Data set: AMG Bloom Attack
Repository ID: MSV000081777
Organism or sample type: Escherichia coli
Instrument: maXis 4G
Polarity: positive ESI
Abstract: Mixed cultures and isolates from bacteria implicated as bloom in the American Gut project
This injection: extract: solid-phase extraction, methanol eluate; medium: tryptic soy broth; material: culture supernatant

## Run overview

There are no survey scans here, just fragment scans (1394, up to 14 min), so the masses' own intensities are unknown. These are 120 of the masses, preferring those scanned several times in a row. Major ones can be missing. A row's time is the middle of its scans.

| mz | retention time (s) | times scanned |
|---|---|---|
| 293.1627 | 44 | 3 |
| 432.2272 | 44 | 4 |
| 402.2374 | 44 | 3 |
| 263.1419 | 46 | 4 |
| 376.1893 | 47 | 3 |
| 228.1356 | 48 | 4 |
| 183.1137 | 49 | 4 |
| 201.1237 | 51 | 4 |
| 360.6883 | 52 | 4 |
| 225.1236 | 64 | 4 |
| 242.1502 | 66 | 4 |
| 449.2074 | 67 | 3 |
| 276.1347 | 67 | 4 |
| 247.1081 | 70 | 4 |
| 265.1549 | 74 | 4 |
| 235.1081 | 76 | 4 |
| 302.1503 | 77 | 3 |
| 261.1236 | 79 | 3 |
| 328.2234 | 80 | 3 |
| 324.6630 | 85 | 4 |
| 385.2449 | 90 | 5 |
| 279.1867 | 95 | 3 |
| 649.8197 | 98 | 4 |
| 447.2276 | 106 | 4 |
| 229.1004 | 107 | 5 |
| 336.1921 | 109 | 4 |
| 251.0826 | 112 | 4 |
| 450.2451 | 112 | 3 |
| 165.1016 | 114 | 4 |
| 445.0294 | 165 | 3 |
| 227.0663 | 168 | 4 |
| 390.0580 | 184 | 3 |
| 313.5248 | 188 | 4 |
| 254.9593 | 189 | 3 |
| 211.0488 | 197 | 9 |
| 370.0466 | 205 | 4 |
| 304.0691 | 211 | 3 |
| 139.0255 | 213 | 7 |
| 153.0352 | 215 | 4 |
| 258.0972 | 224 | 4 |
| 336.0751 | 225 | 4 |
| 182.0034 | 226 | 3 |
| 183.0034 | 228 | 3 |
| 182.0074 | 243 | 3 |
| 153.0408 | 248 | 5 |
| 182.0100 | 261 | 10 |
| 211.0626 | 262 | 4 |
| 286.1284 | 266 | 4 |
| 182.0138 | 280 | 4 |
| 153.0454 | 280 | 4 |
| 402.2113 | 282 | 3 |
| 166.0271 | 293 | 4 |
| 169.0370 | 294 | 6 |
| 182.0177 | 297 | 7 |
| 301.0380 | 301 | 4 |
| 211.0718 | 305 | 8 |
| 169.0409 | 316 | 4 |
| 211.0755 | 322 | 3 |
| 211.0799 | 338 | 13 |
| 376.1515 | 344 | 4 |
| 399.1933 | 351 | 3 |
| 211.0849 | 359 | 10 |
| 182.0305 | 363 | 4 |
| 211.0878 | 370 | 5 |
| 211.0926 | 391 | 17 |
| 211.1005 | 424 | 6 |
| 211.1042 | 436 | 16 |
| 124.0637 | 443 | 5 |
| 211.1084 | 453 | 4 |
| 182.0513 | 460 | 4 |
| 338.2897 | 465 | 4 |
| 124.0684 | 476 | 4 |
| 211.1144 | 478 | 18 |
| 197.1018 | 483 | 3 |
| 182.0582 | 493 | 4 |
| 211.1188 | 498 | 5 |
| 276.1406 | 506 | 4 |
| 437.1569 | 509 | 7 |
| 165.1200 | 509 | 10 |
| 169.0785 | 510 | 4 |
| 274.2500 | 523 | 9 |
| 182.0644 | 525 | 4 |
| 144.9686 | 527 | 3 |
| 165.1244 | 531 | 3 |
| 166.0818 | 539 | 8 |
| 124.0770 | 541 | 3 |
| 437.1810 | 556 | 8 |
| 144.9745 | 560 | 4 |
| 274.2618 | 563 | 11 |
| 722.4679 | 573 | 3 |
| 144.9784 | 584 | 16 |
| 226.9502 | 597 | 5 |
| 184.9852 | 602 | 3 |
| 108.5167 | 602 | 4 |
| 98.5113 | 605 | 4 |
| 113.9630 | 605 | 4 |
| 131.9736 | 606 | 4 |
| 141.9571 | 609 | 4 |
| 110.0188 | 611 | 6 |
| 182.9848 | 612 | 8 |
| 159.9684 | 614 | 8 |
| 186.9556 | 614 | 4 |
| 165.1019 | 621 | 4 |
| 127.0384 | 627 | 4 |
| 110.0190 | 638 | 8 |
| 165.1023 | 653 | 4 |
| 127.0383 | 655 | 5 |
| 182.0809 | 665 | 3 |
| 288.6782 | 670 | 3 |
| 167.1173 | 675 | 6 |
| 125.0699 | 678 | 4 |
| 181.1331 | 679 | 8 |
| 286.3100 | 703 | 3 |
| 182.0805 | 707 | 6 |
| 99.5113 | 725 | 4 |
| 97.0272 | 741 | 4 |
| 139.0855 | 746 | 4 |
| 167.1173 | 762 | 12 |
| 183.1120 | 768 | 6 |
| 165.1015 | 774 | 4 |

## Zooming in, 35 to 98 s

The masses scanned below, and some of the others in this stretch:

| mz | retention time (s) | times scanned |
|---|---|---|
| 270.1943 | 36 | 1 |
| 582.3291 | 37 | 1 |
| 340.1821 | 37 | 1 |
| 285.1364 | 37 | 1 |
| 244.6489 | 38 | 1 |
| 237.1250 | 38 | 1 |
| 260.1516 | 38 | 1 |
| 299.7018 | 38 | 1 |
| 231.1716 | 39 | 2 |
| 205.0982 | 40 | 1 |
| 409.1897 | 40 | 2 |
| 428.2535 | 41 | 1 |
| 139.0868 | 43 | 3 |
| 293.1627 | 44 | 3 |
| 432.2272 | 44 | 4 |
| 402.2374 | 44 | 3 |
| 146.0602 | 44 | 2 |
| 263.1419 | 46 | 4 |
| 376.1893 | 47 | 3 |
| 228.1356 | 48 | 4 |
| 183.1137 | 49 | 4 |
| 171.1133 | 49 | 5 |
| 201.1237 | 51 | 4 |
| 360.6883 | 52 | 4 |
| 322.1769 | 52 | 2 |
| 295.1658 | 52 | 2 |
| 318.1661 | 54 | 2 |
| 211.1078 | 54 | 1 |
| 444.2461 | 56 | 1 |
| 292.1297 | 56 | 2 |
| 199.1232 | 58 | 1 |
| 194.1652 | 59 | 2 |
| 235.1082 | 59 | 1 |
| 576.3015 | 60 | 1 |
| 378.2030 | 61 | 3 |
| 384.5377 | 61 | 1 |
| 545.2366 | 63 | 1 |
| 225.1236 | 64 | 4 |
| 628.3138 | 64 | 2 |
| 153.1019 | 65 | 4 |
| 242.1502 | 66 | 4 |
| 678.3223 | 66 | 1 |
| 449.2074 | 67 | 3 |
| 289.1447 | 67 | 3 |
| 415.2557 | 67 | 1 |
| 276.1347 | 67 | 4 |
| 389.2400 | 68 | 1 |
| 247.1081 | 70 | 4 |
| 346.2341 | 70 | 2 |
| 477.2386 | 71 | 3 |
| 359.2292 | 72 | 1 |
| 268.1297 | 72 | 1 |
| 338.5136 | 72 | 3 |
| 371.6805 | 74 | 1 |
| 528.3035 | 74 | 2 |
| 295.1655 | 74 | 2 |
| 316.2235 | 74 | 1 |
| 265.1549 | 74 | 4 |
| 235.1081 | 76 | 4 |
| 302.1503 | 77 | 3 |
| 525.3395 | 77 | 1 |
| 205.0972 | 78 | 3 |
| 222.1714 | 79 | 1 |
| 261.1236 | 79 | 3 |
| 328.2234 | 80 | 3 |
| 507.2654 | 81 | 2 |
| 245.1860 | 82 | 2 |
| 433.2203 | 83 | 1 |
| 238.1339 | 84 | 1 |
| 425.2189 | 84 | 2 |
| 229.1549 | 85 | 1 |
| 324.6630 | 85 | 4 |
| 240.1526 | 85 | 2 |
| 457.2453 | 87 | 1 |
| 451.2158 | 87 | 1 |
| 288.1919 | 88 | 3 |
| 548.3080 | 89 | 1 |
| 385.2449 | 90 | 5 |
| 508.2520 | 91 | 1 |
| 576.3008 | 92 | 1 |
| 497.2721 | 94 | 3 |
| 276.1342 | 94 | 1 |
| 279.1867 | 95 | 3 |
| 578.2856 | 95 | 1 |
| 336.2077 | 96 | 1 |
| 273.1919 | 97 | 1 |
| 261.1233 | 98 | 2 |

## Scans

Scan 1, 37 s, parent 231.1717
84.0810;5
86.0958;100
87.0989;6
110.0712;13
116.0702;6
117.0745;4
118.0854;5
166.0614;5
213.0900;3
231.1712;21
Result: Ion C11H23N2O3+, likely [M+H]+ of C11H22N2O3; structure open. Class: Carboxylic acids and derivatives.
Peak formulas, by exact mass: 84.0810 = C5H10N+ loss of C6H13NO3; 86.0958 = C5H12N+ loss of C6H11NO3; 116.0702 = C5H10NO2+ loss of C6H13NO; 118.0854 = C5H12NO2+ loss of C6H11NO; 231.1712 = precursor

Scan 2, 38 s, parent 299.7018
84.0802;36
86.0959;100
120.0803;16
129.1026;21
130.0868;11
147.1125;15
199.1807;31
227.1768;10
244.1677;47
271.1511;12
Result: Small ions: 86.0959 C5H12N+, 84.0802 C5H10N+.

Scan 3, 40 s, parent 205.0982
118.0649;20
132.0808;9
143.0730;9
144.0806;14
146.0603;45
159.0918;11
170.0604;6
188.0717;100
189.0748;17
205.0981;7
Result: Neutral formula C11H12N2O2 ([M+H]+); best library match Tryptophan, SMILES NC(Cc1c[nH]c2ccccc12)C(=O)O. Could also be O=C(O)CNCc1c[nH]c2ccccc12. Belongs to Organoheterocyclic compounds > Indoles and derivatives.
Peak formulas, by exact mass: 118.0649 = C8H8N+ loss of C3H5NO2; 132.0808 = C9H10N+ loss of C2H3NO2; 144.0806 = C10H10N+ loss of CH3NO2; 146.0603 = C9H8NO+ loss of C2H5NO; 159.0918 = C10H11N2+ loss of CH2O2; 170.0604 = C11H8NO+ loss of H2O + NH3; 188.0717 = C11H10NO2+ loss of NH3; 205.0981 = precursor

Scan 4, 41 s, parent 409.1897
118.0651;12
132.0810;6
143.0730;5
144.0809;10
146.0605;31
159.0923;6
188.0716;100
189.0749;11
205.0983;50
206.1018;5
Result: Comes out with scan 3, and together they fit one molecule, C11H12N2O2, as [M+H]+ there and [2M+H]+ here. That would make the ion C22H25N4O4+.
Peak formulas, by exact mass: 118.0651 = C8H8N+; 132.0810 = C9H10N+; 144.0809 = C10H10N+; 146.0605 = C9H8NO+; 159.0923 = C10H11N2+; 188.0716 = C11H10NO2+; 205.0983 = C11H13N2O2+

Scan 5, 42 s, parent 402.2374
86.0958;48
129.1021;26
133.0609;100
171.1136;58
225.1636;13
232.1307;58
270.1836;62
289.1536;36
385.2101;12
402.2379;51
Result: Ion C17H32N5O6+, likely [M+H]+ of C17H31N5O6; structure open. Class: Polypeptides.
Ranked candidates for C17H31N5O6 [M+H]+: CCC(C)C(N)C(=O)NCC(=O)NC(C(=O)NC(CC(N)=O)C(=O)O)C(C)C (in silico) 7%; CC(C)CC(N)C(=O)NCC(=O)NC(C(=O)NC(CC(N)=O)C(=O)O)C(C)C (in silico) 5%; none of these 88%
Peak formulas, by exact mass: 86.0958 = C5H12N+; 129.1021 = C6H13N2O+; 133.0609 = C4H9N2O3+; 171.1136 = C8H15N2O2+; 289.1536 = C16H21N2O3+; 385.2101 = C17H29N4O6+ loss of NH3; 402.2379 = precursor

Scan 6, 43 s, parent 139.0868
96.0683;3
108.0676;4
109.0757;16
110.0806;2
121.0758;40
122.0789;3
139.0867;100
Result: Ion C7H11N2O+, likely [M+H]+ of C7H10N2O; structure open.
Ranked candidates for C7H10N2O [M+H]+: 2-(3-methylpyrazin-2-yl)ethanol, Cc1nccnc1CCO 24%; 2-(6-methylpyrazin-2-yl)ethanol, Cc1cncc(CCO)n1 21%; 2-(5-methylpyrazin-2-yl)ethanol, Cc1cnc(CCO)cn1 5%; 3-(2-methyl-1H-imidazol-5-yl)prop-2-en-1-ol, Cc1ncc(C=CCO)[nH]1 3%; none of these 47%
Peak formulas, by exact mass: 109.0757 = C6H9N2+ loss of CH2O; 121.0758 = C7H9N2+ loss of H2O; 139.0867 = precursor

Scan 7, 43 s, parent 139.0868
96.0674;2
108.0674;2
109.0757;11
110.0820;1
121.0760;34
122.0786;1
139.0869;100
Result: Ion C7H11N2O+, likely [M+H]+ of C7H10N2O; structure open.
Ranked candidates for C7H10N2O [M+H]+: 2-(3-methylpyrazin-2-yl)ethanol, Cc1nccnc1CCO 24%; 2-(6-methylpyrazin-2-yl)ethanol, Cc1cncc(CCO)n1 21%; 2-(5-methylpyrazin-2-yl)ethanol, Cc1cnc(CCO)cn1 5%; 3-(2-methyl-1H-imidazol-5-yl)prop-2-en-1-ol, Cc1ncc(C=CCO)[nH]1 3%; none of these 47%
Peak formulas, by exact mass: 109.0757 = C6H9N2+ loss of CH2O; 121.0760 = C7H9N2+ loss of H2O; 139.0869 = precursor

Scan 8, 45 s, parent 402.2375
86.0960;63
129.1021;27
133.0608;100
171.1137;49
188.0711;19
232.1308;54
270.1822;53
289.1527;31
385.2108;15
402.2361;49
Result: Ion C17H32N5O6+, likely [M+H]+ of C17H31N5O6; structure open. Class: Polypeptides.
Ranked candidates for C17H31N5O6 [M+H]+: CCC(C)C(N)C(=O)NCC(=O)NC(C(=O)NC(CC(N)=O)C(=O)O)C(C)C (in silico) 7%; CC(C)CC(N)C(=O)NCC(=O)NC(C(=O)NC(CC(N)=O)C(=O)O)C(C)C (in silico) 5%; none of these 88%
Peak formulas, by exact mass: 86.0960 = C5H12N+; 129.1021 = C6H13N2O+; 133.0608 = C4H9N2O3+; 171.1137 = C8H15N2O2+; 188.0711 = C11H10NO2+; 270.1822 = C13H24N3O3+ loss of C4H8N2O3; 385.2108 = C17H29N4O6+ loss of NH3; 402.2361 = precursor

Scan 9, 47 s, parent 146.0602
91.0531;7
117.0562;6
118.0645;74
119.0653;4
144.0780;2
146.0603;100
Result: Composition C9H8NO+; not identified further.
Peak formulas, by exact mass: 91.0531 = C7H7+ loss of C2HNO; 118.0645 = C8H8N+ loss of CO; 146.0603 = precursor

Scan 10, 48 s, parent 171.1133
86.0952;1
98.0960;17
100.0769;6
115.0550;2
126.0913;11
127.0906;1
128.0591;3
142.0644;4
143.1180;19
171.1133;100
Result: Ion C8H15N2O2+, likely [M+H]+ of C8H14N2O2; structure open. Class: Carboxylic acids and derivatives.
Ranked candidates for C8H14N2O2 [M+H]+: 2-methyl-5-propan-2-yl-2,5-dihydropyrazine-3,6-diol, CC1N=C(O)C(C(C)C)N=C1O 36%; 3-(2-methylpropyl)piperazine-2,5-dione, CC(C)CC1NC(=O)CNC1=O 4%; none of these 60%
Peak formulas, by exact mass: 86.0952 = C5H12N+ loss of C3H3NO2; 98.0960 = C6H12N+ loss of C2H3NO2; 100.0769 = C5H10NO+ loss of C3H5NO; 126.0913 = C7H12NO+ loss of CH3NO; 143.1180 = C7H15N2O+ loss of CO; 171.1133 = precursor

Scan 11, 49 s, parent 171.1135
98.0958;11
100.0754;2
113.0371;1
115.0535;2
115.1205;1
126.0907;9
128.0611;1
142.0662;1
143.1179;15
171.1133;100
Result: Ion C8H15N2O2+, likely [M+H]+ of C8H14N2O2; structure open. Class: Carboxylic acids and derivatives.
Ranked candidates for C8H14N2O2 [M+H]+: 2-methyl-5-propan-2-yl-2,5-dihydropyrazine-3,6-diol, CC1N=C(O)C(C(C)C)N=C1O 36%; 3-(2-methylpropyl)piperazine-2,5-dione, CC(C)CC1NC(=O)CNC1=O 4%; none of these 60%
Peak formulas, by exact mass: 98.0958 = C6H12N+ loss of C2H3NO2; 100.0754 = C5H10NO+ loss of C3H5NO; 126.0907 = C7H12NO+ loss of CH3NO; 143.1179 = C7H15N2O+ loss of CO; 171.1133 = precursor

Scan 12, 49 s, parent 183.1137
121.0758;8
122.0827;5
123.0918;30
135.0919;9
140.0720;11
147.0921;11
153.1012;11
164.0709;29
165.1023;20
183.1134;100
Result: Composition C9H15N2O2+; not identified further. Class: Diazines.
Peak formulas, by exact mass: 121.0758 = C7H9N2+ loss of C2H6O2; 123.0918 = C7H11N2+ loss of C2H4O2; 135.0919 = C8H11N2+ loss of CH4O2; 147.0921 = C9H11N2+ loss of 2 H2O; 153.1012 = C8H13N2O+ loss of CH2O; 165.1023 = C9H13N2O+ loss of H2O; 183.1134 = precursor

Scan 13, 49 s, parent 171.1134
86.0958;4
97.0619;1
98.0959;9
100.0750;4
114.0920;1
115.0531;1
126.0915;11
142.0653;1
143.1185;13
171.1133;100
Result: Ion C8H15N2O2+, likely [M+H]+ of C8H14N2O2; structure open. Class: Carboxylic acids and derivatives.
Ranked candidates for C8H14N2O2 [M+H]+: 2-methyl-5-propan-2-yl-2,5-dihydropyrazine-3,6-diol, CC1N=C(O)C(C(C)C)N=C1O 36%; 3-(2-methylpropyl)piperazine-2,5-dione, CC(C)CC1NC(=O)CNC1=O 4%; none of these 60%
Peak formulas, by exact mass: 86.0958 = C5H12N+ loss of C3H3NO2; 98.0959 = C6H12N+ loss of C2H3NO2; 100.0750 = C5H10NO+ loss of C3H5NO; 114.0920 = C6H12NO+ loss of C2H3NO; 126.0915 = C7H12NO+ loss of CH3NO; 143.1185 = C7H15N2O+ loss of CO; 171.1133 = precursor

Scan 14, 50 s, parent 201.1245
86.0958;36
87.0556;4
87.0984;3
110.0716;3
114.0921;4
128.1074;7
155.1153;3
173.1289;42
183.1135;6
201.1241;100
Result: Ion C9H17N2O3+, likely [M+H]+ of C9H16N2O3; structure open. Class: Carboxylic acids and derivatives.
Peak formulas, by exact mass: 86.0958 = C5H12N+ loss of C4H5NO3; 87.0556 = C3H7N2O+ loss of C6H10O2; 114.0921 = C6H12NO+ loss of C3H5NO2; 128.1074 = C7H14NO+ loss of C2H3NO2; 173.1289 = C8H17N2O2+ loss of CO; 183.1135 = C9H15N2O2+ loss of H2O; 201.1241 = precursor

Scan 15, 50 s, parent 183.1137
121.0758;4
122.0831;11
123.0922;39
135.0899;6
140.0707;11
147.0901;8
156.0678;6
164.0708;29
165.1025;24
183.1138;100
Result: Composition C9H15N2O2+; not identified further. Class: Diazines.
Peak formulas, by exact mass: 121.0758 = C7H9N2+ loss of C2H6O2; 123.0922 = C7H11N2+ loss of C2H4O2; 135.0899 = C8H11N2+ loss of CH4O2; 140.0707 = C7H10NO2+ loss of C2H5N; 147.0901 = C9H11N2+ loss of 2 H2O; 165.1025 = C9H13N2O+ loss of H2O; 183.1138 = precursor

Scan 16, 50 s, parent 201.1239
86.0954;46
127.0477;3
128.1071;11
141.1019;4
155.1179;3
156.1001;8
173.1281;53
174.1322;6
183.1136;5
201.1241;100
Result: Ion C9H17N2O3+, likely [M+H]+ of C9H16N2O3; structure open. Class: Carboxylic acids and derivatives.
Peak formulas, by exact mass: 86.0954 = C5H12N+ loss of C4H5NO3; 128.1071 = C7H14NO+ loss of C2H3NO2; 141.1019 = C7H13N2O+ loss of C2H4O2; 155.1179 = C8H15N2O+ loss of CH2O2; 156.1001 = C8H14NO2+ loss of CH3NO; 173.1281 = C8H17N2O2+ loss of CO; 183.1136 = C9H15N2O2+ loss of H2O; 201.1241 = precursor

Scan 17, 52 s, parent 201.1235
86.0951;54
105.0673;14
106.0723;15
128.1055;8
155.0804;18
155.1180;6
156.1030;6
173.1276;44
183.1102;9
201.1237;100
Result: Ion C9H17N2O3+, likely [M+H]+ of C9H16N2O3; structure open. Class: Carboxylic acids and derivatives.
Ranked candidates for C9H16N2O3 [M+H]+: CC(C)CC1N=C(O)C(CO)N=C1O 32%; Cyclo-(Ile-Ser), CCC(C)C1NC(=O)C(CO)NC1=O 15%; 1,3-diethyl-6-(hydroxymethyl)piperazine-2,5-dione, CCC1NC(=O)C(CO)N(CC)C1=O 6%; none of these 47%
Peak formulas, by exact mass: 86.0951 = C5H12N+ loss of C4H5NO3; 128.1055 = C7H14NO+ loss of C2H3NO2; 155.0804 = C7H11N2O2+ loss of C2H6O; 155.1180 = C8H15N2O+ loss of CH2O2; 156.1030 = C8H14NO2+ loss of CH3NO; 173.1276 = C8H17N2O2+ loss of CO; 201.1237 = precursor

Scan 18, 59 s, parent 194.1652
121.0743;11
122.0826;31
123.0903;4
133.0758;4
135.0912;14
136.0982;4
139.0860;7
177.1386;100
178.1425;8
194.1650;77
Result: Ion C11H20N3+, likely [M+H]+ of C11H19N3; structure open. Class: Diazines.
Peak formulas, by exact mass: 121.0743 = C7H9N2+ loss of C4H11N; 123.0903 = C7H11N2+ loss of C4H9N; 135.0912 = C8H11N2+ loss of C3H9N; 177.1386 = C11H17N2+ loss of NH3; 194.1650 = precursor

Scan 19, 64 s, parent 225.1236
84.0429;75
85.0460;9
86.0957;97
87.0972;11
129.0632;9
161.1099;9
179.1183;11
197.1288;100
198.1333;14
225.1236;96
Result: Composition C11H17N2O3+; not identified further. Class: Carboxylic acids and derivatives.
Peak formulas, by exact mass: 84.0429 = C4H6NO+ loss of C7H11NO2; 86.0957 = C5H12N+ loss of C6H5NO3; 179.1183 = C10H15N2O+ loss of CH2O2; 197.1288 = C10H17N2O2+ loss of CO; 225.1236 = precursor

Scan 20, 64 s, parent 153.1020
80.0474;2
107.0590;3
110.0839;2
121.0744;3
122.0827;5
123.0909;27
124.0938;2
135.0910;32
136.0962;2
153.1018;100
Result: Ion C8H13N2O+, likely [M+H]+ of C8H12N2O; structure open.
Peak formulas, by exact mass: 107.0590 = C6H7N2+ loss of C2H6O; 121.0744 = C7H9N2+ loss of CH4O; 123.0909 = C7H11N2+ loss of CH2O; 135.0910 = C8H11N2+ loss of H2O; 153.1018 = precursor

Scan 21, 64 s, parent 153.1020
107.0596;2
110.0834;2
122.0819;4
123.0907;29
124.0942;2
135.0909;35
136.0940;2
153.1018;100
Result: Ion C8H13N2O+, likely [M+H]+ of C8H12N2O; structure open.
Peak formulas, by exact mass: 107.0596 = C6H7N2+ loss of C2H6O; 123.0907 = C7H11N2+ loss of CH2O; 135.0909 = C8H11N2+ loss of H2O; 153.1018 = precursor

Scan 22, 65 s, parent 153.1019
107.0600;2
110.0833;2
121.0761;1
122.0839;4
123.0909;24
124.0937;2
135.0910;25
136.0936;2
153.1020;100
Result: Ion C8H13N2O+, likely [M+H]+ of C8H12N2O; structure open.
Peak formulas, by exact mass: 107.0600 = C6H7N2+ loss of C2H6O; 123.0909 = C7H11N2+ loss of CH2O; 135.0910 = C8H11N2+ loss of H2O; 153.1020 = precursor

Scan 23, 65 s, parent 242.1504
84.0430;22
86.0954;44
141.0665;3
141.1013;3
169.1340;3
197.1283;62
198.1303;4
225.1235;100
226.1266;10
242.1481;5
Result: [M+H]+ of C11H19N3O3; a weak lead is CC(C)CC1NC(=O)C(CCC(N)=O)NC1=O or something close to it. Class: Carboxylic acids and derivatives.
Peak formulas, by exact mass: 84.0430 = C4H6NO+ loss of C7H14N2O2; 86.0954 = C5H12N+ loss of C6H8N2O3; 197.1283 = C10H17N2O2+ loss of CH3NO; 225.1235 = C11H17N2O3+ loss of NH3; 242.1481 = precursor

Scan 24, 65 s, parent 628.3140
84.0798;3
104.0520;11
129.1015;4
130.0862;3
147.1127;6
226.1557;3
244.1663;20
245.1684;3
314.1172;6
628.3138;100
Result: Ion C27H46N7O8S+, likely [M+H]+ of C27H45N7O8S; structure open. Class: Polypeptides.
Ranked candidates for C27H45N7O8S [M+H]+: CSCCC(NC(=O)C(C)NC(=O)C1CCC(=O)N1)C(=O)NC(C)C(=O)N1CCCC1C(=O)NC(CCCCN)C(=O)O (in silico) 20%; none of these 80%
Peak formulas, by exact mass: 84.0798 = C5H10N+; 104.0520 = C4H10NS+; 129.1015 = C6H13N2O+; 130.0862 = C6H12NO2+; 147.1127 = C6H15N2O2+; 226.1557 = C11H20N3O2+; 244.1663 = C11H22N3O3+; 628.3138 = precursor

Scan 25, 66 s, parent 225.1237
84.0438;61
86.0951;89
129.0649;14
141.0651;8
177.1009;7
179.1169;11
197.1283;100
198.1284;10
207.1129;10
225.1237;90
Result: Elutes with scan 23, and together they fit one molecule, C11H19N3O3, as [M+H]+ there and [M+H-NH3]+ here. That would make the ion C11H17N2O3+.
Peak formulas, by exact mass: 84.0438 = C4H6NO+ loss of C7H11NO2; 86.0951 = C5H12N+ loss of C6H5NO3; 129.0649 = C5H9N2O2+ loss of C6H8O; 141.0651 = C6H9N2O2+ loss of C5H8O; 177.1009 = C10H13N2O+ loss of CH4O2; 179.1169 = C10H15N2O+ loss of CH2O2; 197.1283 = C10H17N2O2+ loss of CO; 207.1129 = C11H15N2O2+ loss of H2O; 225.1237 = precursor

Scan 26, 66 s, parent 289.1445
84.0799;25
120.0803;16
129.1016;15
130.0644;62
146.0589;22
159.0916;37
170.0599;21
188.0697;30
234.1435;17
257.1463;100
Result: Small ions: 84.0799 C5H10N+.

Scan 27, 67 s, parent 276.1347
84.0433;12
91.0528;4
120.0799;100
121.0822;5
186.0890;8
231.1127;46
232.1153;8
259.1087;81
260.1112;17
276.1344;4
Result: Composition C14H18N3O3+; not identified further. Class: Carboxylic acids and derivatives.
Peak formulas, by exact mass: 84.0433 = C4H6NO+ loss of C10H12N2O2; 120.0799 = C8H10N+ loss of C6H8N2O3; 186.0890 = C12H12NO+ loss of C2H6N2O2; 231.1127 = C13H15N2O2+ loss of CH3NO; 259.1087 = C14H15N2O3+ loss of NH3; 276.1344 = precursor

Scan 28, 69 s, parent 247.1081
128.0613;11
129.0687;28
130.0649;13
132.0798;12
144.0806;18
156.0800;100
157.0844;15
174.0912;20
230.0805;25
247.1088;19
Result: Composition C13H15N2O3+; not identified further.
Peak formulas, by exact mass: 129.0687 = C10H9+ loss of C3H6N2O3; 130.0649 = C9H8N+ loss of C4H7NO3; 132.0798 = C9H10N+ loss of C4H5NO3; 144.0806 = C10H10N+ loss of C3H5NO3; 156.0800 = C11H10N+ loss of C2H5NO3; 174.0912 = C11H12NO+ loss of C2H3NO2; 230.0805 = C13H12NO3+ loss of NH3; 247.1088 = precursor

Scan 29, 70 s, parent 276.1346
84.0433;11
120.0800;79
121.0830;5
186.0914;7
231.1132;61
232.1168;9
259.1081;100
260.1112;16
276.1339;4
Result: Composition C14H18N3O3+; not identified further. Class: Carboxylic acids and derivatives.
Peak formulas, by exact mass: 84.0433 = C4H6NO+ loss of C10H12N2O2; 120.0800 = C8H10N+ loss of C6H8N2O3; 186.0914 = C12H12NO+ loss of C2H6N2O2; 231.1132 = C13H15N2O2+ loss of CH3NO; 259.1081 = C14H15N2O3+ loss of NH3; 276.1339 = precursor

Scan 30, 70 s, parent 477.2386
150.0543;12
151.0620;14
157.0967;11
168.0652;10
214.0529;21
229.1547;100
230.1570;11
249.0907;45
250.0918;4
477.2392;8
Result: Ion C20H37N4O7S+, likely [M+H]+ of C20H36N4O7S; structure open. Class: Polypeptides.
Ranked candidates for C20H36N4O7S [M+H]+: CCC(C)C(NC(=O)C1CCCN1C(=O)C(CCS(C)=O)NC(=O)C(N)C(C)O)C(=O)O (in silico) 8%; CC(C)CC(NC(=O)C1CCCN1C(=O)C(CCS(C)=O)NC(=O)C(N)C(C)O)C(=O)O (in silico) 3%; none of these 89%
Peak formulas, by exact mass: 150.0543 = C8H8NO2+; 151.0620 = C6H7N4O+; 157.0967 = C7H13N2O2+; 168.0652 = C8H10NO3+; 214.0529 = C9H12NO3S+; 229.1547 = C11H21N2O3+; 477.2392 = precursor

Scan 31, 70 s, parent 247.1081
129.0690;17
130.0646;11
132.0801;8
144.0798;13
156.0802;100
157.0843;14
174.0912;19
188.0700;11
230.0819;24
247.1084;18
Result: Composition C13H15N2O3+; not identified further.
Peak formulas, by exact mass: 129.0690 = C10H9+ loss of C3H6N2O3; 130.0646 = C9H8N+ loss of C4H7NO3; 132.0801 = C9H10N+ loss of C4H5NO3; 144.0798 = C10H10N+ loss of C3H5NO3; 156.0802 = C11H10N+ loss of C2H5NO3; 174.0912 = C11H12NO+ loss of C2H3NO2; 188.0700 = C11H10NO2+ loss of C2H5NO; 230.0819 = C13H12NO3+ loss of NH3; 247.1084 = precursor

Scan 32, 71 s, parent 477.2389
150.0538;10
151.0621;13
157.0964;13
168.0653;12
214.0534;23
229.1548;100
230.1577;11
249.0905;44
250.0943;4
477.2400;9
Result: Ion C20H37N4O7S+, likely [M+H]+ of C20H36N4O7S; structure open. Class: Polypeptides.
Ranked candidates for C20H36N4O7S [M+H]+: CCC(C)C(NC(=O)C1CCCN1C(=O)C(CCS(C)=O)NC(=O)C(N)C(C)O)C(=O)O (in silico) 8%; CC(C)CC(NC(=O)C1CCCN1C(=O)C(CCS(C)=O)NC(=O)C(N)C(C)O)C(=O)O (in silico) 3%; none of these 89%
Peak formulas, by exact mass: 150.0538 = C8H8NO2+; 151.0621 = C6H7N4O+; 157.0964 = C7H13N2O2+; 168.0653 = C8H10NO3+; 214.0534 = C9H12NO3S+; 229.1548 = C11H21N2O3+; 477.2400 = precursor

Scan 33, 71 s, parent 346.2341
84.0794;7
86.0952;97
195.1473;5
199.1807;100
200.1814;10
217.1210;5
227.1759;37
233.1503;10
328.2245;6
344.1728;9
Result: Ion C16H32N3O5+, likely [M+H]+ of C16H31N3O5; structure open. Class: Polypeptides.
Peak formulas, by exact mass: 84.0794 = C5H10N+; 86.0952 = C5H12N+; 195.1473 = C11H19N2O+ loss of C5H13NO4; 199.1807 = C11H23N2O+ loss of C5H9NO4; 217.1210 = C14H17O2+; 227.1759 = C12H23N2O2+ loss of C4H9NO3; 233.1503 = C10H21N2O4+ loss of C6H11NO; 328.2245 = C16H30N3O4+ loss of H2O

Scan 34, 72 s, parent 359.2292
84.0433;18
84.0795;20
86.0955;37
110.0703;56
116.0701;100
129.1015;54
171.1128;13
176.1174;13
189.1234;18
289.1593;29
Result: Small ions: 116.0701 C5H10NO2+, 86.0955 C5H12N+, 84.0795 C5H10N+.

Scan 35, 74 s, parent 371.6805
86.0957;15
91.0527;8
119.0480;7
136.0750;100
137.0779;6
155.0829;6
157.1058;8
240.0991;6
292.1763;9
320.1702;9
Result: Small ions: 86.0957 C5H12N+.

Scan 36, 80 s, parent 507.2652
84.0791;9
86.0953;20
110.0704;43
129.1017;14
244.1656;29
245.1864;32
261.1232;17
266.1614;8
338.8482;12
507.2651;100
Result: Small ions: 86.0953 C5H12N+, 84.0791 C5H10N+.

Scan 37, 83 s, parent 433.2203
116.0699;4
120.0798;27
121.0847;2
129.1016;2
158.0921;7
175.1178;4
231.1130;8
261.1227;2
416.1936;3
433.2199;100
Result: Small ions: 116.0699 C5H10NO2+. Candidate ion formulas, none certain: C23H30N4NaO3+ 0.10.

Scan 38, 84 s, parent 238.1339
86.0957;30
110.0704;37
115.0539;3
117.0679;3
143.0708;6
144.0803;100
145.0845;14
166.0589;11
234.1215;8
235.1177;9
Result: Candidate ion formulas, none certain: C15H16N3+ 0.79. If right, neutral C15H15N3, [M+H]+. Assuming C15H16N3+: fragments: 144.0803 C10H10N+, 110.0704 C5H8N3+.

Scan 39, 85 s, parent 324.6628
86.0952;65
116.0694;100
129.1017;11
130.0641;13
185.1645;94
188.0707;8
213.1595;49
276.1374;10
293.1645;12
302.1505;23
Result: Small ions: 116.0694 C5H10NO2+, 86.0952 C5H12N+.

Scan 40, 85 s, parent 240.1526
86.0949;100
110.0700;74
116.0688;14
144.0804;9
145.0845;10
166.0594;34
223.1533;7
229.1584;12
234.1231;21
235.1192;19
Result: Small ions: 86.0949 C5H12N+.

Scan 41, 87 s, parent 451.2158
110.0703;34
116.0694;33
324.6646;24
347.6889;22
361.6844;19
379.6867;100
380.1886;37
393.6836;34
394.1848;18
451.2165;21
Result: Tentative composition C21H31N4O7+. This spectrum alone may not be enough to confirm it. Some main peaks are unassigned, so the spectrum may be mixed.

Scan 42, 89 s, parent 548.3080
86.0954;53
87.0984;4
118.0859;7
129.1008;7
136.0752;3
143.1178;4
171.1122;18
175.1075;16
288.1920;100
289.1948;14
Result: Small ions: 118.0859 C5H12NO2+, 86.0954 C5H12N+.

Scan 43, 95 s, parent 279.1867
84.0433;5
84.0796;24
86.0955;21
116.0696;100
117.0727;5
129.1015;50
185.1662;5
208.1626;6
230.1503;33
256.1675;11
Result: Small ions: 116.0696 C5H10NO2+, 86.0955 C5H12N+, 84.0796 C5H10N+.

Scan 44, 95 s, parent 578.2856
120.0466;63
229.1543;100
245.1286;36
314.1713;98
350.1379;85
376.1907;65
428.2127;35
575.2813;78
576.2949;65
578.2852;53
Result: Ion C24H44N5O9S+, likely [M+H]+ of C24H43N5O9S; structure open.
Ranked candidates for C24H43N5O9S [M+H]+: CC(C)CC(NC(=O)C1CCCN1C(=O)C(CCS(C)=O)NC(=O)C(NC(=O)C(N)C(C)O)C(C)O)C(=O)O (in silico) 7%; CCC(C)C(NC(=O)C1CCCN1C(=O)C(CCS(C)=O)NC(=O)C(NC(=O)C(N)C(C)O)C(C)O)C(=O)O (in silico) 3%; none of these 90%
Peak formulas, by exact mass: 120.0466 = C4H10NOS+; 229.1543 = C11H21N2O3+; 245.1286 = C14H17N2O2+; 350.1379 = C13H24N3O6S+; 578.2852 = precursor

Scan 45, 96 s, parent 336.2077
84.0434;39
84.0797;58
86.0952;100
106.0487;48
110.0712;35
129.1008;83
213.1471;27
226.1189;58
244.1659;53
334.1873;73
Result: Small ions: 106.0487 C3H8NO3+, 86.0952 C5H12N+, 84.0797 C5H10N+.

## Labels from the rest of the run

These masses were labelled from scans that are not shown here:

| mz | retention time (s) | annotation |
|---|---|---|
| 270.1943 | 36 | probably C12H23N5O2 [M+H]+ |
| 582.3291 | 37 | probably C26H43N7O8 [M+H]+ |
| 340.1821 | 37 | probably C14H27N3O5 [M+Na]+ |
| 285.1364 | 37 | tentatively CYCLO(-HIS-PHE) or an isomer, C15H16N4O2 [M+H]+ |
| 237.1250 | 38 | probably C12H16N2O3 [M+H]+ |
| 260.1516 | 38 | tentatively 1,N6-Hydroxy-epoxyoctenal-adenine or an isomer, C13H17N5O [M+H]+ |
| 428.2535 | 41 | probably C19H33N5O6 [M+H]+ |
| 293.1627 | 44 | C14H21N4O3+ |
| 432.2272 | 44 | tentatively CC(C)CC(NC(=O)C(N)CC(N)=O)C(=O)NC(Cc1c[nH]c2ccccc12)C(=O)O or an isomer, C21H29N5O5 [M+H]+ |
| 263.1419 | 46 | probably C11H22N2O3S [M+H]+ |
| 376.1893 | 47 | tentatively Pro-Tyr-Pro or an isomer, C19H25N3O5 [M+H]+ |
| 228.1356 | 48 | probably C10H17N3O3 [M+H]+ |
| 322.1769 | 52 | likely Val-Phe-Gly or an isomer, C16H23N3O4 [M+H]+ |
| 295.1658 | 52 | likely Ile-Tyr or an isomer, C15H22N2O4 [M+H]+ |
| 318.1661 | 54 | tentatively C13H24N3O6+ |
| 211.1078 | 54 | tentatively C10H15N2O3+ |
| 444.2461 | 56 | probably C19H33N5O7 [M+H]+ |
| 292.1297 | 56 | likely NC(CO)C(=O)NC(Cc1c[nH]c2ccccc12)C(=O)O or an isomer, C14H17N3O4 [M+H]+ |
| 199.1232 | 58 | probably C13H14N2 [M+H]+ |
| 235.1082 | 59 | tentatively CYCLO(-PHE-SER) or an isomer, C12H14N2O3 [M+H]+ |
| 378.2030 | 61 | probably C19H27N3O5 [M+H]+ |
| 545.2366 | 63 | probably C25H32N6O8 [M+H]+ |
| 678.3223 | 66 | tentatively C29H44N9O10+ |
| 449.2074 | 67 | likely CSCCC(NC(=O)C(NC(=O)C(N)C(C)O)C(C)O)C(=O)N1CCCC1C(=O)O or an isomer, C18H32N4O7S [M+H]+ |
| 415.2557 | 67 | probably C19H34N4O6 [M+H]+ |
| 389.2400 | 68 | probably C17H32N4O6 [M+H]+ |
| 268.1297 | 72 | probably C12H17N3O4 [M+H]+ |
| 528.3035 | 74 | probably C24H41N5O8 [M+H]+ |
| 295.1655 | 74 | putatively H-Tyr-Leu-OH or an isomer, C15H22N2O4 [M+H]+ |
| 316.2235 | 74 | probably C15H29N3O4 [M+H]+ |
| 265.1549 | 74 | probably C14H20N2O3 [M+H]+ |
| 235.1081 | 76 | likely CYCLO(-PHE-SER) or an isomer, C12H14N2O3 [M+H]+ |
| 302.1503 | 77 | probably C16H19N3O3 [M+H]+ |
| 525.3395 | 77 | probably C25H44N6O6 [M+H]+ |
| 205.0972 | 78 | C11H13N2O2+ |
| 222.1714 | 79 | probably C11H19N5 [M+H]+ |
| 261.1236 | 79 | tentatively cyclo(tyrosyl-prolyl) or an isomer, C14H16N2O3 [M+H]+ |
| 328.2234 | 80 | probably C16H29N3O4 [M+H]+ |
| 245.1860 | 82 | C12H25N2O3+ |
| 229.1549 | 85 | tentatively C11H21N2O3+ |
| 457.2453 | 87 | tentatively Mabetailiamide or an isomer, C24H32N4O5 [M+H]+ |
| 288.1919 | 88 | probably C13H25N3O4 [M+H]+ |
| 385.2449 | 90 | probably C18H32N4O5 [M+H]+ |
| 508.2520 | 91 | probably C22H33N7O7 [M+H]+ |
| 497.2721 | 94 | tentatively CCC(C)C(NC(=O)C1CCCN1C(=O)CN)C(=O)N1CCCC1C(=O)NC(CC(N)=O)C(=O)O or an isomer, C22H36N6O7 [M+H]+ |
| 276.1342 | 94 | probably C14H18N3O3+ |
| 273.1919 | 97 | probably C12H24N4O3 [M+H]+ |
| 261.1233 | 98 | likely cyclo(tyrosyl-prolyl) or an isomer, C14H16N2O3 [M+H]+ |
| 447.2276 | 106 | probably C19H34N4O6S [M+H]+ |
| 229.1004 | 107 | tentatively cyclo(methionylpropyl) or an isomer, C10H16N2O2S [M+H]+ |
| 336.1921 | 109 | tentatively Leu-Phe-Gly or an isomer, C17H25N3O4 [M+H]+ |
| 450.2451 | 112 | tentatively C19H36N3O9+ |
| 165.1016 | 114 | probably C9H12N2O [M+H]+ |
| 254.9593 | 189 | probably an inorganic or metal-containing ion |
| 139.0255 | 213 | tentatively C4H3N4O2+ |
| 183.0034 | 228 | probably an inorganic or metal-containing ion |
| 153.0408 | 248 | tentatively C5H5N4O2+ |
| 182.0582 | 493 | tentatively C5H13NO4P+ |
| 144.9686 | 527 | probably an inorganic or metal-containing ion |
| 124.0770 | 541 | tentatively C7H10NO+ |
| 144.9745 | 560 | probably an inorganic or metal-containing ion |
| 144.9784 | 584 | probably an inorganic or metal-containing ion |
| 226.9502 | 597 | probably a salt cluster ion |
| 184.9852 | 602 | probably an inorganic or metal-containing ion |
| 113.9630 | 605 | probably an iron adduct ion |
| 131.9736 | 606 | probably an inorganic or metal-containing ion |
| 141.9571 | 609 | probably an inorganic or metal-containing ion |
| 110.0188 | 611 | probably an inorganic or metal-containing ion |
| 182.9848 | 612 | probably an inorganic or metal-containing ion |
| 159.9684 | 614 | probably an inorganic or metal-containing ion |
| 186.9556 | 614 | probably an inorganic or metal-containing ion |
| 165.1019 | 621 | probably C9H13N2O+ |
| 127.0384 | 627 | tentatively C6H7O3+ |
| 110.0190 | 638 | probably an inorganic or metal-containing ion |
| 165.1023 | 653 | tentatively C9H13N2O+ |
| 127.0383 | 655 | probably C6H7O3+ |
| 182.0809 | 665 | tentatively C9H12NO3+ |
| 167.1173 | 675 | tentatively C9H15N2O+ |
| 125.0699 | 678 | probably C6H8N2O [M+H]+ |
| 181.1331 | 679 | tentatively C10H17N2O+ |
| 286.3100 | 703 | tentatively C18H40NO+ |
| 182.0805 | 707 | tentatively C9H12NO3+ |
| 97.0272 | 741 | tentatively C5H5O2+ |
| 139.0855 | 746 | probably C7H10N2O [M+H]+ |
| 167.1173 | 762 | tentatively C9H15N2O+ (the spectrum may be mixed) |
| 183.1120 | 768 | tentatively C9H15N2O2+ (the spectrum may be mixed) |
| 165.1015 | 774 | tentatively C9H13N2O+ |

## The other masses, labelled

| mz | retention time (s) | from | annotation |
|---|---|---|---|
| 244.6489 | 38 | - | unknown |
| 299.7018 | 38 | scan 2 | unknown |
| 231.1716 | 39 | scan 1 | probably C11H22N2O3 [M+H]+ |
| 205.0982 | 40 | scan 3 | putatively Tryptophan or an isomer, C11H12N2O2 [M+H]+ |
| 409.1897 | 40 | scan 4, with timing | probably [2M+H]+ of the molecule that gives 205.0982 (putatively Tryptophan or an isomer) |
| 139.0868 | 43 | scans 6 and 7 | probably C7H10N2O [M+H]+ |
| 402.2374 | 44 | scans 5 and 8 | probably C17H31N5O6 [M+H]+ |
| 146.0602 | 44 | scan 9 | C9H8NO+ |
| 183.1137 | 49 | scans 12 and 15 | C9H15N2O2+ |
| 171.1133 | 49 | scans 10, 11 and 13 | probably C8H14N2O2 [M+H]+ |
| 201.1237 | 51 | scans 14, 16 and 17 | probably C9H16N2O3 [M+H]+ |
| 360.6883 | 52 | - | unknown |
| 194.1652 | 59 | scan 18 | probably C11H19N3 [M+H]+ |
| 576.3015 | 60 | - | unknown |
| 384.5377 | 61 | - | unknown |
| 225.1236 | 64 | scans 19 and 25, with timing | probably [M+H-NH3]+ of the molecule that gives 242.1502 (tentatively CC(C)CC1NC(=O)C(CCC(N)=O)NC1=O or an isomer) |
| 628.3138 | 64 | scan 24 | probably C27H45N7O8S [M+H]+ |
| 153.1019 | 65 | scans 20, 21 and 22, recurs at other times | probably C8H12N2O [M+H]+ (perhaps background, or a peak's tail) |
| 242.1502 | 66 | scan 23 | tentatively CC(C)CC1NC(=O)C(CCC(N)=O)NC1=O or an isomer, C11H19N3O3 [M+H]+ |
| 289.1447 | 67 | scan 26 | unknown |
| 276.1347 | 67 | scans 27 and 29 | C14H18N3O3+ |
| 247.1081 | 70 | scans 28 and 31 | C13H15N2O3+ |
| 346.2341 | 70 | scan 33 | probably C16H31N3O5 [M+H]+ |
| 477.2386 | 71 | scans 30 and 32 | probably C20H36N4O7S [M+H]+ |
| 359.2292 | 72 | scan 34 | unknown |
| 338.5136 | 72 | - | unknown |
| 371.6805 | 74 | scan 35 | unknown |
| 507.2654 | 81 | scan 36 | unknown |
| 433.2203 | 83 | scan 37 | unknown |
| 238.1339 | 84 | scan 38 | unknown |
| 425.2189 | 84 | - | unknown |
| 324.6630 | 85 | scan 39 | unknown |
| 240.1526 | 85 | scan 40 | unknown |
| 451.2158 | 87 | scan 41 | tentatively C21H31N4O7+ (the spectrum may be mixed) |
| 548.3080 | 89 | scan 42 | unknown |
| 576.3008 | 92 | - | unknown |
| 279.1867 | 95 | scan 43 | unknown |
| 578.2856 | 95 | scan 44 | probably C24H43N5O9S [M+H]+ |
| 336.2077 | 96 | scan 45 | unknown |
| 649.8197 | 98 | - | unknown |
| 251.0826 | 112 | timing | probably [M+Na]+ of the molecule that gives 229.1004 (tentatively cyclo(methionylpropyl) or an isomer) |
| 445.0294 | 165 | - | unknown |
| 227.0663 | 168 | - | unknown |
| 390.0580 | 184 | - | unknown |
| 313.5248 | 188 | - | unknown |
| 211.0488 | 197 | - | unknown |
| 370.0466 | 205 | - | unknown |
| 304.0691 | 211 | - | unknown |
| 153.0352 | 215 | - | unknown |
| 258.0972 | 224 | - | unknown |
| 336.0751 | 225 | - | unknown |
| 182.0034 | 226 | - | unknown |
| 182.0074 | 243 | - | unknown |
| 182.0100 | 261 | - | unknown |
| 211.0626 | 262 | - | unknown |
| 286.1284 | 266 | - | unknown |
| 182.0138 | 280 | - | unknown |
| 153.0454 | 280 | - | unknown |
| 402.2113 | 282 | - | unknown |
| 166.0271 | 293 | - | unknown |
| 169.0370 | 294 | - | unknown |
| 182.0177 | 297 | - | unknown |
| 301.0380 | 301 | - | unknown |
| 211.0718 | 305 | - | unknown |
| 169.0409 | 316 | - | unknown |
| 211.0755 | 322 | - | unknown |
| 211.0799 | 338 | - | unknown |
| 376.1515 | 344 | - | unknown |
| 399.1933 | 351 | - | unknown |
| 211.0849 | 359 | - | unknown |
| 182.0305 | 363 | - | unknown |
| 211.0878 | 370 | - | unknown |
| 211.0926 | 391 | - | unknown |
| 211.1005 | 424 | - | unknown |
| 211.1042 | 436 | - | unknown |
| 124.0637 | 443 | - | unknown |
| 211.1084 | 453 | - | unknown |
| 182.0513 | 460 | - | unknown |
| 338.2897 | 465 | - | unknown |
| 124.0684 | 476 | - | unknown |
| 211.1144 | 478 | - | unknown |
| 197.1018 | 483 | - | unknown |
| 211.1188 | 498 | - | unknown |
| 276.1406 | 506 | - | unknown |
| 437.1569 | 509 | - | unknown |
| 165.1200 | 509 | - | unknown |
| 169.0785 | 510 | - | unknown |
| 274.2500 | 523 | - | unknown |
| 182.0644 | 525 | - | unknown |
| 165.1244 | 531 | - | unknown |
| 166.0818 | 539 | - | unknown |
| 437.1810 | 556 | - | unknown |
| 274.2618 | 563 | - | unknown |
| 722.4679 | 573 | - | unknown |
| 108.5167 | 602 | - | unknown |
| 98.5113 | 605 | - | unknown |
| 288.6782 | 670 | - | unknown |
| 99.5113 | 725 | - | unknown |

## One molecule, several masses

- At 40 s, 2 masses probably come from one molecule, putatively Tryptophan or an isomer (C11H12N2O2): 205.0982 [M+H]+ and 409.1897 [2M+H]+.
- At 66 s, 2 masses probably come from one molecule, tentatively CC(C)CC1NC(=O)C(CCC(N)=O)NC1=O or an isomer (C11H19N3O3): 242.1502 [M+H]+ and 225.1236 [M+H-NH3]+.
- At 107 s, 2 masses probably come from one molecule, tentatively cyclo(methionylpropyl) or an isomer (C10H16N2O2S): 229.1004 [M+H]+ and 251.0826 [M+Na]+.